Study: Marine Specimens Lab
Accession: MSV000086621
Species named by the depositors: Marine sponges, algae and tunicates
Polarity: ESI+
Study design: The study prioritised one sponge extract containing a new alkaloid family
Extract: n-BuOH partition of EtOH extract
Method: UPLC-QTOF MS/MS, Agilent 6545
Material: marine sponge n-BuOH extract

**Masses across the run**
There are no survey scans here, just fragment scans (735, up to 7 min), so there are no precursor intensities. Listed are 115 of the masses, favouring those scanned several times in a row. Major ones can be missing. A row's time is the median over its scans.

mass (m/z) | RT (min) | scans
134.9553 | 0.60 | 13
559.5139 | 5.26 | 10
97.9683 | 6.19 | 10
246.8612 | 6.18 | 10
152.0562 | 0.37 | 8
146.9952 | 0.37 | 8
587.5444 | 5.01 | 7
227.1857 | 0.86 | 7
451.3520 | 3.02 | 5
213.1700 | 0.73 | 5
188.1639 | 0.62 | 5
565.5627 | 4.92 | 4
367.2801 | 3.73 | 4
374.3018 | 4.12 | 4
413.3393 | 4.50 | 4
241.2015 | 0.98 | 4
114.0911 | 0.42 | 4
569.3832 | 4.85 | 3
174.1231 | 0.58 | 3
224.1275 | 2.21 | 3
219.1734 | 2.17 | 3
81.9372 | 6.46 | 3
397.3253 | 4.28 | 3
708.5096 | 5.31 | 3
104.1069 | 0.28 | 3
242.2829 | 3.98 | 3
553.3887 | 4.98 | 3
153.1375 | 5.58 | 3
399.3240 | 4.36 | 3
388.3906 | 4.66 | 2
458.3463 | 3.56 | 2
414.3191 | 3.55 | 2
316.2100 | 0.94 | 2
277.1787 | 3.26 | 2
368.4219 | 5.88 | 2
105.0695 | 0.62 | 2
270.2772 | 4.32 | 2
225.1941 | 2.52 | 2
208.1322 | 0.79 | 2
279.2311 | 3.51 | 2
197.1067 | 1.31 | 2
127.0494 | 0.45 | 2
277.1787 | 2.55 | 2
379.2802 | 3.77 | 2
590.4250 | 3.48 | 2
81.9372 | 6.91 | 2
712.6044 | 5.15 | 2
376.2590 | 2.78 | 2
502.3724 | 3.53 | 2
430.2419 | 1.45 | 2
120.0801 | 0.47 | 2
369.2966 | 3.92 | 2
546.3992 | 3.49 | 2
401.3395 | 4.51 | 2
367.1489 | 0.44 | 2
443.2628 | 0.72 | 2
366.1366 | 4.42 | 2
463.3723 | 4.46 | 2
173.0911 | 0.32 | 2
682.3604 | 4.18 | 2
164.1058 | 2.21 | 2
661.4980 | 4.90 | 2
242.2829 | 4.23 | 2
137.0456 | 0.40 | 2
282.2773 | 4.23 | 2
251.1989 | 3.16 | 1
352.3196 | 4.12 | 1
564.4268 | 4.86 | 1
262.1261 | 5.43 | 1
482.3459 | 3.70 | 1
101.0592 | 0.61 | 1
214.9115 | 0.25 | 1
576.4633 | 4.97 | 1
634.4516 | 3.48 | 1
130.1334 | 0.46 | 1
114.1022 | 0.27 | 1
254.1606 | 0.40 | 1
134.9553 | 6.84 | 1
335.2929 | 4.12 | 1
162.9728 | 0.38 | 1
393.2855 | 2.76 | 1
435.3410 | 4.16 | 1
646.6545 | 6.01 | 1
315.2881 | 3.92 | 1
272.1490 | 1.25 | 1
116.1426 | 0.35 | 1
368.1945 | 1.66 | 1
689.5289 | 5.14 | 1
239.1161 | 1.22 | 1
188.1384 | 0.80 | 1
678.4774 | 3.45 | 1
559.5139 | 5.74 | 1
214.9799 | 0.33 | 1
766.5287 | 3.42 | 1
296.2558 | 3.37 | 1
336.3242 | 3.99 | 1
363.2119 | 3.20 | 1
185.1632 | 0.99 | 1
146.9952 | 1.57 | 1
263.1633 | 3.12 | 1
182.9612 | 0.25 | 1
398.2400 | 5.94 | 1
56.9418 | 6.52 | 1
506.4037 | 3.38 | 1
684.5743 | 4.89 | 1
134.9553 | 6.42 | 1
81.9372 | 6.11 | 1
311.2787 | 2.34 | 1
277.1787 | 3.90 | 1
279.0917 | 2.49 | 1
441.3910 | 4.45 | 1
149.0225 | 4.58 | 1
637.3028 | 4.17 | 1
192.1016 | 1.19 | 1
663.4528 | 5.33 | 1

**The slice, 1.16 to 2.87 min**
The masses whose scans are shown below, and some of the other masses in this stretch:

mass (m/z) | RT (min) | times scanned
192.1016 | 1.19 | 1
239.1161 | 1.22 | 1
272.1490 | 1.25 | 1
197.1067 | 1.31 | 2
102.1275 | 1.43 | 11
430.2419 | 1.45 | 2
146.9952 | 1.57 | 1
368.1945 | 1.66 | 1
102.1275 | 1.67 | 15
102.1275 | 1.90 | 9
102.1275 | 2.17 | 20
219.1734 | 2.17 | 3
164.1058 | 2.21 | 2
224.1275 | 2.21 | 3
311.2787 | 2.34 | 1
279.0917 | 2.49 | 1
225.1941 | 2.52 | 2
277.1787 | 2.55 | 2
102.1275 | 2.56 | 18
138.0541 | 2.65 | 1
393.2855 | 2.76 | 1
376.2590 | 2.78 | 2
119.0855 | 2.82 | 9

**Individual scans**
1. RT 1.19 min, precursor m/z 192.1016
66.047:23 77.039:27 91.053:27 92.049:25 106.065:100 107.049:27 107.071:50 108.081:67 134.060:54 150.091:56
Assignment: Ion formula C11H14NO2+; adduct and structure open.
Peaks: 77.039 C6H5+ loss of C5H9NO2; 91.053 C7H7+ loss of C4H7NO2; 92.049 C6H6N+ loss of C5H8O2; 106.065 C7H8N+ loss of C4H6O2; 107.049 C7H7O+ loss of C4H7NO; 108.081 C7H10N+ loss of C4H4O2; 134.060 C8H8NO+ loss of C3H6O; 150.091 C9H12NO+ loss of C2H2O

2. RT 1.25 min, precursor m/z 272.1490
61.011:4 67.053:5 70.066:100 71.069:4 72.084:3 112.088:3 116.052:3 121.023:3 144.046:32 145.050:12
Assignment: Candidate ion formulas, none certain: C13H22NO5+ 0.67. Under C13H22NO5+: peaks explained: 144.046 C9H6NO+, 70.066 C4H8N+, 67.053 C5H7+.

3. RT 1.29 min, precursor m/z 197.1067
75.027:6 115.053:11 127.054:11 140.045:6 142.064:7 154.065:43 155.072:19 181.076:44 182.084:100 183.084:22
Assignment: Ion C13H13N2+, likely [M+H]+ of C13H12N2; structure open.
Candidates for C13H12N2 [M+H]+, with the chance of each: Ethylbeta-carboline, CCc1nccc2c1[nH]c1ccccc12: 0.43; not listed: 0.57
Peaks: 115.053 C9H7+ loss of C4H6N2; 127.054 C10H7+ loss of C3H6N2; 142.064 C10H8N+ loss of C3H5N; 154.065 C11H8N+ loss of C2H5N; 181.076 C12H9N2+ loss of CH4

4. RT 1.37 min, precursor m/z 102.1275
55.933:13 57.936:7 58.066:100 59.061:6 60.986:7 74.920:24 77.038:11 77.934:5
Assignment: Ion C6H16N+, likely [M+H]+ of C6H15N; structure open. Class: Organonitrogen compounds.
Candidates, with the chance of each: Triethylamine, CCN(CC)CC as [M+H]+: 0.38; trimethyl(propyl)azanium, CCC[N+](C)(C)C as [M]+: 0.04; not listed: 0.58
Peaks: 58.066 C3H8N+ loss of C3H8

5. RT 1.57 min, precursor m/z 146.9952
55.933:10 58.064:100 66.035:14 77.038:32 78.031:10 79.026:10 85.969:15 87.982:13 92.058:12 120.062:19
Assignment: Neutral losses: C3H9NO2 to 55.933. Low-mass fragments fit 66.035 C4H4N+.

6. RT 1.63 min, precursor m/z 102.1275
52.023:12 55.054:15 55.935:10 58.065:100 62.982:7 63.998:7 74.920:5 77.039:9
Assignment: Ion C6H16N+, likely [M+H]+ of C6H15N; structure open.
Candidates for C6H15N [M+H]+, with the chance of each: 1,3-Dimethylbutylamine, CC(C)CC(C)N: 0.43; Triethylamine, CCN(CC)CC: 0.12; Dipropylamine, CCCNCCC: 0.07; N,N-dimethylbutylamine, CCCCN(C)C: 0.07; hexylamine, CCCCCCN: 0.04; not listed: 0.27
Peaks: 55.054 C4H7+; 58.065 C3H8N+ loss of C3H8

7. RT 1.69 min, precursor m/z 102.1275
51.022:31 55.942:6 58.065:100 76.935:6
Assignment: Ion C6H16N+, likely [M+H]+ of C6H15N; structure open. Class: Organonitrogen compounds.
Candidates for C6H15N [M+H]+, with the chance of each: Triethylamine, CCN(CC)CC: 0.38; Dipropylamine, CCCNCCC: 0.10; 1,3-Dimethylbutylamine, CC(C)CC(C)N: 0.10; N,N-dimethylbutylamine, CCCCN(C)C: 0.07; not listed: 0.35
Peaks: 58.065 C3H8N+ loss of C3H8

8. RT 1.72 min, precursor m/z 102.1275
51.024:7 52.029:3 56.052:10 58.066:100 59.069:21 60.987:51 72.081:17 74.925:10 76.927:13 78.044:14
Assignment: Ion C6H16N+, likely [M+H]+ of C6H15N; structure open. Class: Organonitrogen compounds.
Candidates for C6H15N [M+H]+, with the chance of each: Triethylamine, CCN(CC)CC: 0.44; methanidyl(pentan-2-yl)azanium, [CH2-][NH2+]C(C)CCC: 0.12; N,N-dimethylbutylamine, CCCCN(C)C: 0.09; not listed: 0.35
Peaks: 58.066 C3H8N+ loss of C3H8; 72.081 C4H10N+ loss of C2H6

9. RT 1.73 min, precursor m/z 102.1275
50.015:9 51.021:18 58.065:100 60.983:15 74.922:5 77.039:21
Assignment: Ion C6H16N+, likely [M+H]+ of C6H15N; structure open. Class: Organonitrogen compounds.
Candidates, with the chance of each: Triethylamine, CCN(CC)CC as [M+H]+: 0.40; trimethyl(propyl)azanium, CCC[N+](C)(C)C as [M]+: 0.22; N,N-dimethylbutylamine, CCCCN(C)C as [M+H]+: 0.05; diethyl(dimethyl)azanium, CC[N+](C)(C)CC as [M]+: 0.04; not listed: 0.29
Peaks: 58.065 C3H8N+ loss of C3H8

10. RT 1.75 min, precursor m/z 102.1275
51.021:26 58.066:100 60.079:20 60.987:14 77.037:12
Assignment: Ion C6H16N+, likely [M+H]+ of C6H15N; structure open.
Candidates, with the chance of each: Triethylamine, CCN(CC)CC as [M+H]+: 0.40; trimethyl(propyl)azanium, CCC[N+](C)(C)C as [M]+: 0.22; N,N-dimethylbutylamine, CCCCN(C)C as [M+H]+: 0.05; diethyl(dimethyl)azanium, CC[N+](C)(C)CC as [M]+: 0.04; not listed: 0.29
Peaks: 58.066 C3H8N+ loss of C3H8; 60.079 C3H10N+ loss of C3H6

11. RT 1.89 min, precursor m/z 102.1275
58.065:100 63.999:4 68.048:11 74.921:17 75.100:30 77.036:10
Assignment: Ion C6H16N+, likely [M+H]+ of C6H15N; structure open. Class: Organonitrogen compounds.
Candidates for C6H15N [M+H]+, with the chance of each: Triethylamine, CCN(CC)CC: 0.43; 1,3-Dimethylbutylamine, CC(C)CC(C)N: 0.09; Dipropylamine, CCCNCCC: 0.08; hexylamine, CCCCCCN: 0.08; not listed: 0.32
Peaks: 58.065 C3H8N+ loss of C3H8

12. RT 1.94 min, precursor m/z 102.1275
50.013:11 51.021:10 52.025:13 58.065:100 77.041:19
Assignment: Ion C6H16N+, likely [M+H]+ of C6H15N; structure open. Class: Organonitrogen compounds.
Candidates for C6H15N [M+H]+, with the chance of each: Triethylamine, CCN(CC)CC: 0.38; 1,3-Dimethylbutylamine, CC(C)CC(C)N: 0.10; Dipropylamine, CCCNCCC: 0.10; N,N-dimethylbutylamine, CCCCN(C)C: 0.07; hexylamine, CCCCCCN: 0.05; not listed: 0.30
Peaks: 58.065 C3H8N+ loss of C3H8

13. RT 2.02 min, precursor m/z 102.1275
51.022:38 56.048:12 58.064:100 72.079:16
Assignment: Ion C6H16N+, likely [M+H]+ of C6H15N; structure open.
Candidates for C6H15N [M+H]+, with the chance of each: Triethylamine, CCN(CC)CC: 0.38; Dipropylamine, CCCNCCC: 0.10; hexylamine, CCCCCCN: 0.09; N,N-dimethylbutylamine, CCCCN(C)C: 0.08; not listed: 0.35
Peaks: 58.064 C3H8N+ loss of C3H8

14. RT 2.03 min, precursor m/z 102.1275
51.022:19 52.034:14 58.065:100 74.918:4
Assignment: Ion C6H16N+, likely [M+H]+ of C6H15N; structure open. Class: Organonitrogen compounds.
Candidates for C6H15N [M+H]+, with the chance of each: Triethylamine, CCN(CC)CC: 0.38; Dipropylamine, CCCNCCC: 0.09; 1,3-Dimethylbutylamine, CC(C)CC(C)N: 0.09; N,N-dimethylbutylamine, CCCCN(C)C: 0.07; hexylamine, CCCCCCN: 0.04; not listed: 0.33
Peaks: 58.065 C3H8N+ loss of C3H8

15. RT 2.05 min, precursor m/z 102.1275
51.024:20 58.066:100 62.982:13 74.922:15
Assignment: Ion C6H16N+, likely [M+H]+ of C6H15N; structure open. Class: Organonitrogen compounds.
Candidates for C6H15N [M+H]+, with the chance of each: Triethylamine, CCN(CC)CC: 0.38; Dipropylamine, CCCNCCC: 0.11; 1,3-Dimethylbutylamine, CC(C)CC(C)N: 0.10; N,N-dimethylbutylamine, CCCCN(C)C: 0.07; not listed: 0.34
Peaks: 58.066 C3H8N+ loss of C3H8

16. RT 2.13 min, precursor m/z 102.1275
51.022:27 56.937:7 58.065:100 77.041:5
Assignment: Ion C6H16N+, likely [M+H]+ of C6H15N; structure open. Class: Organonitrogen compounds.
Candidates for C6H15N [M+H]+, with the chance of each: Triethylamine, CCN(CC)CC: 0.38; Dipropylamine, CCCNCCC: 0.09; 1,3-Dimethylbutylamine, CC(C)CC(C)N: 0.09; N,N-dimethylbutylamine, CCCCN(C)C: 0.08; not listed: 0.36
Peaks: 58.065 C3H8N+ loss of C3H8

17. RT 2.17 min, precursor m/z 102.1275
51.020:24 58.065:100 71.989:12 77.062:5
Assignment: Ion C6H16N+, likely [M+H]+ of C6H15N; structure open. Class: Organonitrogen compounds.
Candidates for C6H15N [M+H]+, with the chance of each: Triethylamine, CCN(CC)CC: 0.38; Dipropylamine, CCCNCCC: 0.10; 1,3-Dimethylbutylamine, CC(C)CC(C)N: 0.09; N,N-dimethylbutylamine, CCCCN(C)C: 0.07; not listed: 0.36
Peaks: 58.065 C3H8N+ loss of C3H8

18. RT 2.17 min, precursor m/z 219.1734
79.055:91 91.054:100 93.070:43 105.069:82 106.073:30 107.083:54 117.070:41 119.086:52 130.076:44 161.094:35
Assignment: Ion formula C15H23O+; adduct and structure open.
Peaks: 79.055 C6H7+ loss of C9H16O; 91.054 C7H7+ loss of C8H16O; 93.070 C7H9+ loss of C8H14O; 105.069 C8H9+ loss of C7H14O; 117.070 C9H9+ loss of C6H14O; 119.086 C9H11+ loss of C6H12O; 161.094 C11H13O+ loss of C4H10

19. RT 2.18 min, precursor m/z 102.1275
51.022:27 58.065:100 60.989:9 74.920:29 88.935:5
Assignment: Ion C6H16N+, likely [M+H]+ of C6H15N; structure open. Class: Organonitrogen compounds.
Candidates for C6H15N [M+H]+, with the chance of each: Triethylamine, CCN(CC)CC: 0.38; 1,3-Dimethylbutylamine, CC(C)CC(C)N: 0.10; Dipropylamine, CCCNCCC: 0.09; N,N-dimethylbutylamine, CCCCN(C)C: 0.08; not listed: 0.35
Peaks: 58.065 C3H8N+ loss of C3H8

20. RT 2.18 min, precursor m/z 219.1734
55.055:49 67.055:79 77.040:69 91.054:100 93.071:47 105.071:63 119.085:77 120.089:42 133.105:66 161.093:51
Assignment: Ion formula C15H23O+; adduct and structure open.
Peaks: 55.055 C4H7+ loss of C11H16O; 67.055 C5H7+ loss of C10H16O; 77.040 C6H5+ loss of C9H18O; 91.054 C7H7+ loss of C8H16O; 93.071 C7H9+ loss of C8H14O; 105.071 C8H9+ loss of C7H14O; 119.085 C9H11+ loss of C6H12O

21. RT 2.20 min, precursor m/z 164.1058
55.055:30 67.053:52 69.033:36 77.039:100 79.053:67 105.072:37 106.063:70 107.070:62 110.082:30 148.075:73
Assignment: Ion C10H14NO+, likely [M+H]+ of C10H13NO; structure open.
Peaks: 55.055 C4H7+ loss of C6H7NO; 67.053 C5H7+ loss of C5H7NO; 69.033 C4H5O+ loss of C6H9N; 77.039 C6H5+ loss of C4H9NO; 79.053 C6H7+ loss of C4H7NO; 148.075 C9H10NO+ loss of CH4

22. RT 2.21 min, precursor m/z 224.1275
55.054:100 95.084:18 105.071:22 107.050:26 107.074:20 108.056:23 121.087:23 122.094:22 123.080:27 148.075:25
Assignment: Ion formula C12H18NO3+; adduct and structure open.
Peaks: 55.054 C4H7+ loss of C8H11NO3; 95.084 C7H11+ loss of C5H7NO3; 105.071 C8H9+ loss of C4H9NO3; 107.050 C7H7O+ loss of C5H11NO2; 123.080 C8H11O+ loss of C4H7NO2; 148.075 C9H10NO+ loss of C3H8O2

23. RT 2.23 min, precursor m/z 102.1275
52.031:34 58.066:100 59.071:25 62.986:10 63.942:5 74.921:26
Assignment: Ion C6H16N+, likely [M+H]+ of C6H15N; structure open. Class: Organonitrogen compounds.
Candidates for C6H15N [M+H]+, with the chance of each: Triethylamine, CCN(CC)CC: 0.43; N,N-dimethylbutylamine, CCCCN(C)C: 0.07; Dipropylamine, CCCNCCC: 0.06; hexylamine, CCCCCCN: 0.06; not listed: 0.38
Peaks: 58.066 C3H8N+ loss of C3H8

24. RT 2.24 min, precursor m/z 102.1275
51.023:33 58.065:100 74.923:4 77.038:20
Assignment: Ion C6H16N+, likely [M+H]+ of C6H15N; structure open. Class: Organonitrogen compounds.
Candidates, with the chance of each: Triethylamine, CCN(CC)CC as [M+H]+: 0.40; trimethyl(propyl)azanium, CCC[N+](C)(C)C as [M]+: 0.22; N,N-dimethylbutylamine, CCCCN(C)C as [M+H]+: 0.05; diethyl(dimethyl)azanium, CC[N+](C)(C)CC as [M]+: 0.04; not listed: 0.29
Peaks: 58.065 C3H8N+ loss of C3H8

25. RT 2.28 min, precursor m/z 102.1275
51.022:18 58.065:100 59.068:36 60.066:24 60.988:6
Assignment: Ion C6H16N+, likely [M+H]+ of C6H15N; structure open. Class: Organonitrogen compounds.
Peaks: 58.065 C3H8N+ loss of C3H8

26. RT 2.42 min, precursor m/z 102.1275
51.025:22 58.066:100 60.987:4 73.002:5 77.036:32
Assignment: Ion C6H16N+, likely [M+H]+ of C6H15N; structure open. Class: Organonitrogen compounds.
Candidates for C6H15N [M+H]+, with the chance of each: Triethylamine, CCN(CC)CC: 0.38; Dipropylamine, CCCNCCC: 0.10; 1,3-Dimethylbutylamine, CC(C)CC(C)N: 0.10; N,N-dimethylbutylamine, CCCCN(C)C: 0.08; hexylamine, CCCCCCN: 0.05; not listed: 0.29
Peaks: 58.066 C3H8N+ loss of C3H8

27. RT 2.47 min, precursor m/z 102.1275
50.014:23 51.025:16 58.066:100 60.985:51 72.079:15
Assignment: Ion C6H16N+, likely [M+H]+ of C6H15N; structure open. Class: Organonitrogen compounds.
Candidates for C6H15N [M+H]+, with the chance of each: Triethylamine, CCN(CC)CC: 0.38; N,N-dimethylbutylamine, CCCCN(C)C: 0.14; hexylamine, CCCCCCN: 0.10; not listed: 0.38
Peaks: 58.066 C3H8N+ loss of C3H8; 72.079 C4H10N+ loss of C2H6

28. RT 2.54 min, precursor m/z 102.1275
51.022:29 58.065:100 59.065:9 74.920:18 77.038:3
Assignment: Ion C6H16N+, likely [M+H]+ of C6H15N; structure open. Class: Organonitrogen compounds.
Candidates for C6H15N [M+H]+, with the chance of each: Triethylamine, CCN(CC)CC: 0.38; 1,3-Dimethylbutylamine, CC(C)CC(C)N: 0.10; Dipropylamine, CCCNCCC: 0.09; N,N-dimethylbutylamine, CCCCN(C)C: 0.07; not listed: 0.36
Peaks: 58.065 C3H8N+ loss of C3H8

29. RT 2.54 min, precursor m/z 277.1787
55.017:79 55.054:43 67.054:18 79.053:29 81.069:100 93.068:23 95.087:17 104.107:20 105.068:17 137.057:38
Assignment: Ion formula C17H25O3+; adduct and structure open.
Peaks: 55.017 C3H3O+; 55.054 C4H7+; 67.054 C5H7+; 79.053 C6H7+ loss of C11H18O3; 81.069 C6H9+ loss of C11H16O3; 105.068 C8H9+ loss of C9H16O3

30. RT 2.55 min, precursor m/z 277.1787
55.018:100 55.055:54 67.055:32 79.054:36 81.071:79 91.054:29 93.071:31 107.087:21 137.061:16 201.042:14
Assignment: Ion formula C17H25O3+; adduct and structure open.
Peaks: 55.018 C3H3O+; 55.055 C4H7+; 67.055 C5H7+; 79.054 C6H7+ loss of C11H18O3; 81.071 C6H9+ loss of C11H16O3; 91.054 C7H7+ loss of C10H18O3; 93.071 C7H9+ loss of C10H16O3; 137.061 C8H9O2+ loss of C9H16O

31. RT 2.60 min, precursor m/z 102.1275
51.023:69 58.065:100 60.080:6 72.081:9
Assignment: Ion C6H16N+, likely [M+H]+ of C6H15N; structure open. Class: Organonitrogen compounds.
Candidates for C6H15N [M+H]+, with the chance of each: Triethylamine, CCN(CC)CC: 0.38; butan-2-yl-methanidyl-methylazanium, [CH2-][NH+](C)C(C)CC: 0.10; N,N-dimethylbutylamine, CCCCN(C)C: 0.06; hexylamine, CCCCCCN: 0.05; not listed: 0.41
Peaks: 58.065 C3H8N+ loss of C3H8; 60.080 C3H10N+ loss of C3H6; 72.081 C4H10N+ loss of C2H6

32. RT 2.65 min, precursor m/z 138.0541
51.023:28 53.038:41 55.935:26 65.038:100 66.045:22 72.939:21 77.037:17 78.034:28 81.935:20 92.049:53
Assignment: Ion formula C7H8NO2+; adduct and structure open.
Peaks: 51.023 C4H3+ loss of C3H5NO2; 53.038 C4H5+ loss of C3H3NO2; 65.038 C5H5+ loss of C2H3NO2; 77.037 C6H5+ loss of CH3NO2; 78.034 C5H4N+ loss of C2H4O2; 92.049 C6H6N+ loss of CH2O2

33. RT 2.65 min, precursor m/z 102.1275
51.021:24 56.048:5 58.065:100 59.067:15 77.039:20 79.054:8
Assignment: Ion C6H16N+, likely [M+H]+ of C6H15N; structure open. Class: Organonitrogen compounds.
Candidates, with the chance of each: Triethylamine, CCN(CC)CC as [M+H]+: 0.40; trimethyl(propyl)azanium, CCC[N+](C)(C)C as [M]+: 0.22; N,N-dimethylbutylamine, CCCCN(C)C as [M+H]+: 0.05; diethyl(dimethyl)azanium, CC[N+](C)(C)CC as [M]+: 0.04; not listed: 0.29
Peaks: 58.065 C3H8N+ loss of C3H8

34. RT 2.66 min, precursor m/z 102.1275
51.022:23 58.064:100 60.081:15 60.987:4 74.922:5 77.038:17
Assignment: Ion C6H16N+, likely [M+H]+ of C6H15N; structure open.
Candidates, with the chance of each: Triethylamine, CCN(CC)CC as [M+H]+: 0.40; trimethyl(propyl)azanium, CCC[N+](C)(C)C as [M]+: 0.22; N,N-dimethylbutylamine, CCCCN(C)C as [M+H]+: 0.05; diethyl(dimethyl)azanium, CC[N+](C)(C)CC as [M]+: 0.04; not listed: 0.29
Peaks: 58.064 C3H8N+ loss of C3H8; 60.081 C3H10N+ loss of C3H6

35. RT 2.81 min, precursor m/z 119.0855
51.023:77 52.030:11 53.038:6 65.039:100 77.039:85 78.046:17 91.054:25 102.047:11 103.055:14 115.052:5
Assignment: Ion formula C9H11+; adduct and structure open.
Peaks: 51.023 C4H3+ loss of C5H8; 53.038 C4H5+ loss of C5H6; 65.039 C5H5+ loss of C4H6; 77.039 C6H5+ loss of C3H6; 91.054 C7H7+ loss of C2H4; 103.055 C8H7+ loss of CH4

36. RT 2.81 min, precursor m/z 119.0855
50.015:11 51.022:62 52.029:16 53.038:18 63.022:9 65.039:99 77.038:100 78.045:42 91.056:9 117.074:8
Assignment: Ion formula C9H11+; adduct and structure open.
Peaks: 51.022 C4H3+ loss of C5H8; 53.038 C4H5+ loss of C5H6; 63.022 C5H3+ loss of C4H8; 65.039 C5H5+ loss of C4H6; 77.038 C6H5+ loss of C3H6

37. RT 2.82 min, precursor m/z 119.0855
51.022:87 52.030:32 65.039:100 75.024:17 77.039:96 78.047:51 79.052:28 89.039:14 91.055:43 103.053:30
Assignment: Ion formula C9H11+; adduct and structure open.
Peaks: 51.022 C4H3+ loss of C5H8; 65.039 C5H5+ loss of C4H6; 77.039 C6H5+ loss of C3H6; 89.039 C7H5+ loss of C2H6; 91.055 C7H7+ loss of C2H4; 103.053 C8H7+ loss of CH4

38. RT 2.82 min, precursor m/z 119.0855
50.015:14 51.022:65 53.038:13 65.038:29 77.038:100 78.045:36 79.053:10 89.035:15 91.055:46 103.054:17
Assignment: Ion formula C9H11+; adduct and structure open.
Peaks: 51.022 C4H3+ loss of C5H8; 53.038 C4H5+ loss of C5H6; 65.038 C5H5+ loss of C4H6; 77.038 C6H5+ loss of C3H6; 79.053 C6H7+ loss of C3H4; 91.055 C7H7+ loss of C2H4; 103.054 C8H7+ loss of CH4

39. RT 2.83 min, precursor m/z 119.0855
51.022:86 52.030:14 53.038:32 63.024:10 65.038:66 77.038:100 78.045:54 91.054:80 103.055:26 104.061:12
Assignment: Ion formula C9H11+; adduct and structure open.
Peaks: 51.022 C4H3+ loss of C5H8; 53.038 C4H5+ loss of C5H6; 65.038 C5H5+ loss of C4H6; 77.038 C6H5+ loss of C3H6; 91.054 C7H7+ loss of C2H4; 103.055 C8H7+ loss of CH4

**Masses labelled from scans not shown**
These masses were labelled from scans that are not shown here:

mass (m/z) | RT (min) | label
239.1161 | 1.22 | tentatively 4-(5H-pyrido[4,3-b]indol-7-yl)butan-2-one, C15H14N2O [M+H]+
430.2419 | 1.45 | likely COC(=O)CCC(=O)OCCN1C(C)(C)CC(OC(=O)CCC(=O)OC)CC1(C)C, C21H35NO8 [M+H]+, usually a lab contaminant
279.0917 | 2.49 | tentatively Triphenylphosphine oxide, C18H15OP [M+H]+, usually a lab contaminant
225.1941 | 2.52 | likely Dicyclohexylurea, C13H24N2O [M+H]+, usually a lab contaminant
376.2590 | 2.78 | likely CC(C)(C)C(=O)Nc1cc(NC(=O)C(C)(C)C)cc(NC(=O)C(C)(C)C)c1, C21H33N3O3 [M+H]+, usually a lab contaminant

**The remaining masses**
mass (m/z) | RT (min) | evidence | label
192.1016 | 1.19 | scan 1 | C11H14NO2+
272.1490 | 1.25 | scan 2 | unknown
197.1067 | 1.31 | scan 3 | probably C13H12N2 [M+H]+
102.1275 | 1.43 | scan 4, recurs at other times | probably C6H15N [M+H]+ (perhaps background, or a peak's tail)
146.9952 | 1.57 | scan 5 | unknown
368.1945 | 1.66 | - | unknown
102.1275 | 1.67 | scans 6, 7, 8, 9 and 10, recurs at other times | probably C6H15N [M+H]+ (perhaps background, or a peak's tail)
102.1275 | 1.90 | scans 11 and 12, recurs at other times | probably C6H15N [M+H]+ (perhaps background, or a peak's tail)
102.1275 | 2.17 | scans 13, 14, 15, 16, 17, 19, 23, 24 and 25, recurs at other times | probably C6H15N [M+H]+ (perhaps background, or a peak's tail)
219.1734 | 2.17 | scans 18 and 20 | C15H23O+
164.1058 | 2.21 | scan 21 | probably C10H13NO [M+H]+
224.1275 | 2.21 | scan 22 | C12H18NO3+
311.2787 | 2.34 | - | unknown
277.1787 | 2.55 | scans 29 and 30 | C17H25O3+
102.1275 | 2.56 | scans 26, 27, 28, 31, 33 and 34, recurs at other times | probably C6H15N [M+H]+ (perhaps background, or a peak's tail)
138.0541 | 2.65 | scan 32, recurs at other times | C7H8NO2+ (perhaps background, or a peak's tail)
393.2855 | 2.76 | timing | probably [M+NH4]+ of the molecule that gives 376.2590 (C21H33N3O3), usually a lab contaminant
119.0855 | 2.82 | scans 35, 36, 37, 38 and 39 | C9H11+

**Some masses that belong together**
- At 2.78 min, 2 masses probably come from one molecule, likely CC(C)(C)C(=O)Nc1cc(NC(=O)C(C)(C)C)cc(NC(=O)C(C)(C)C)c1 (C21H33N3O3), usually a lab contaminant: 376.2590 [M+H]+ and 393.2855 [M+NH4]+.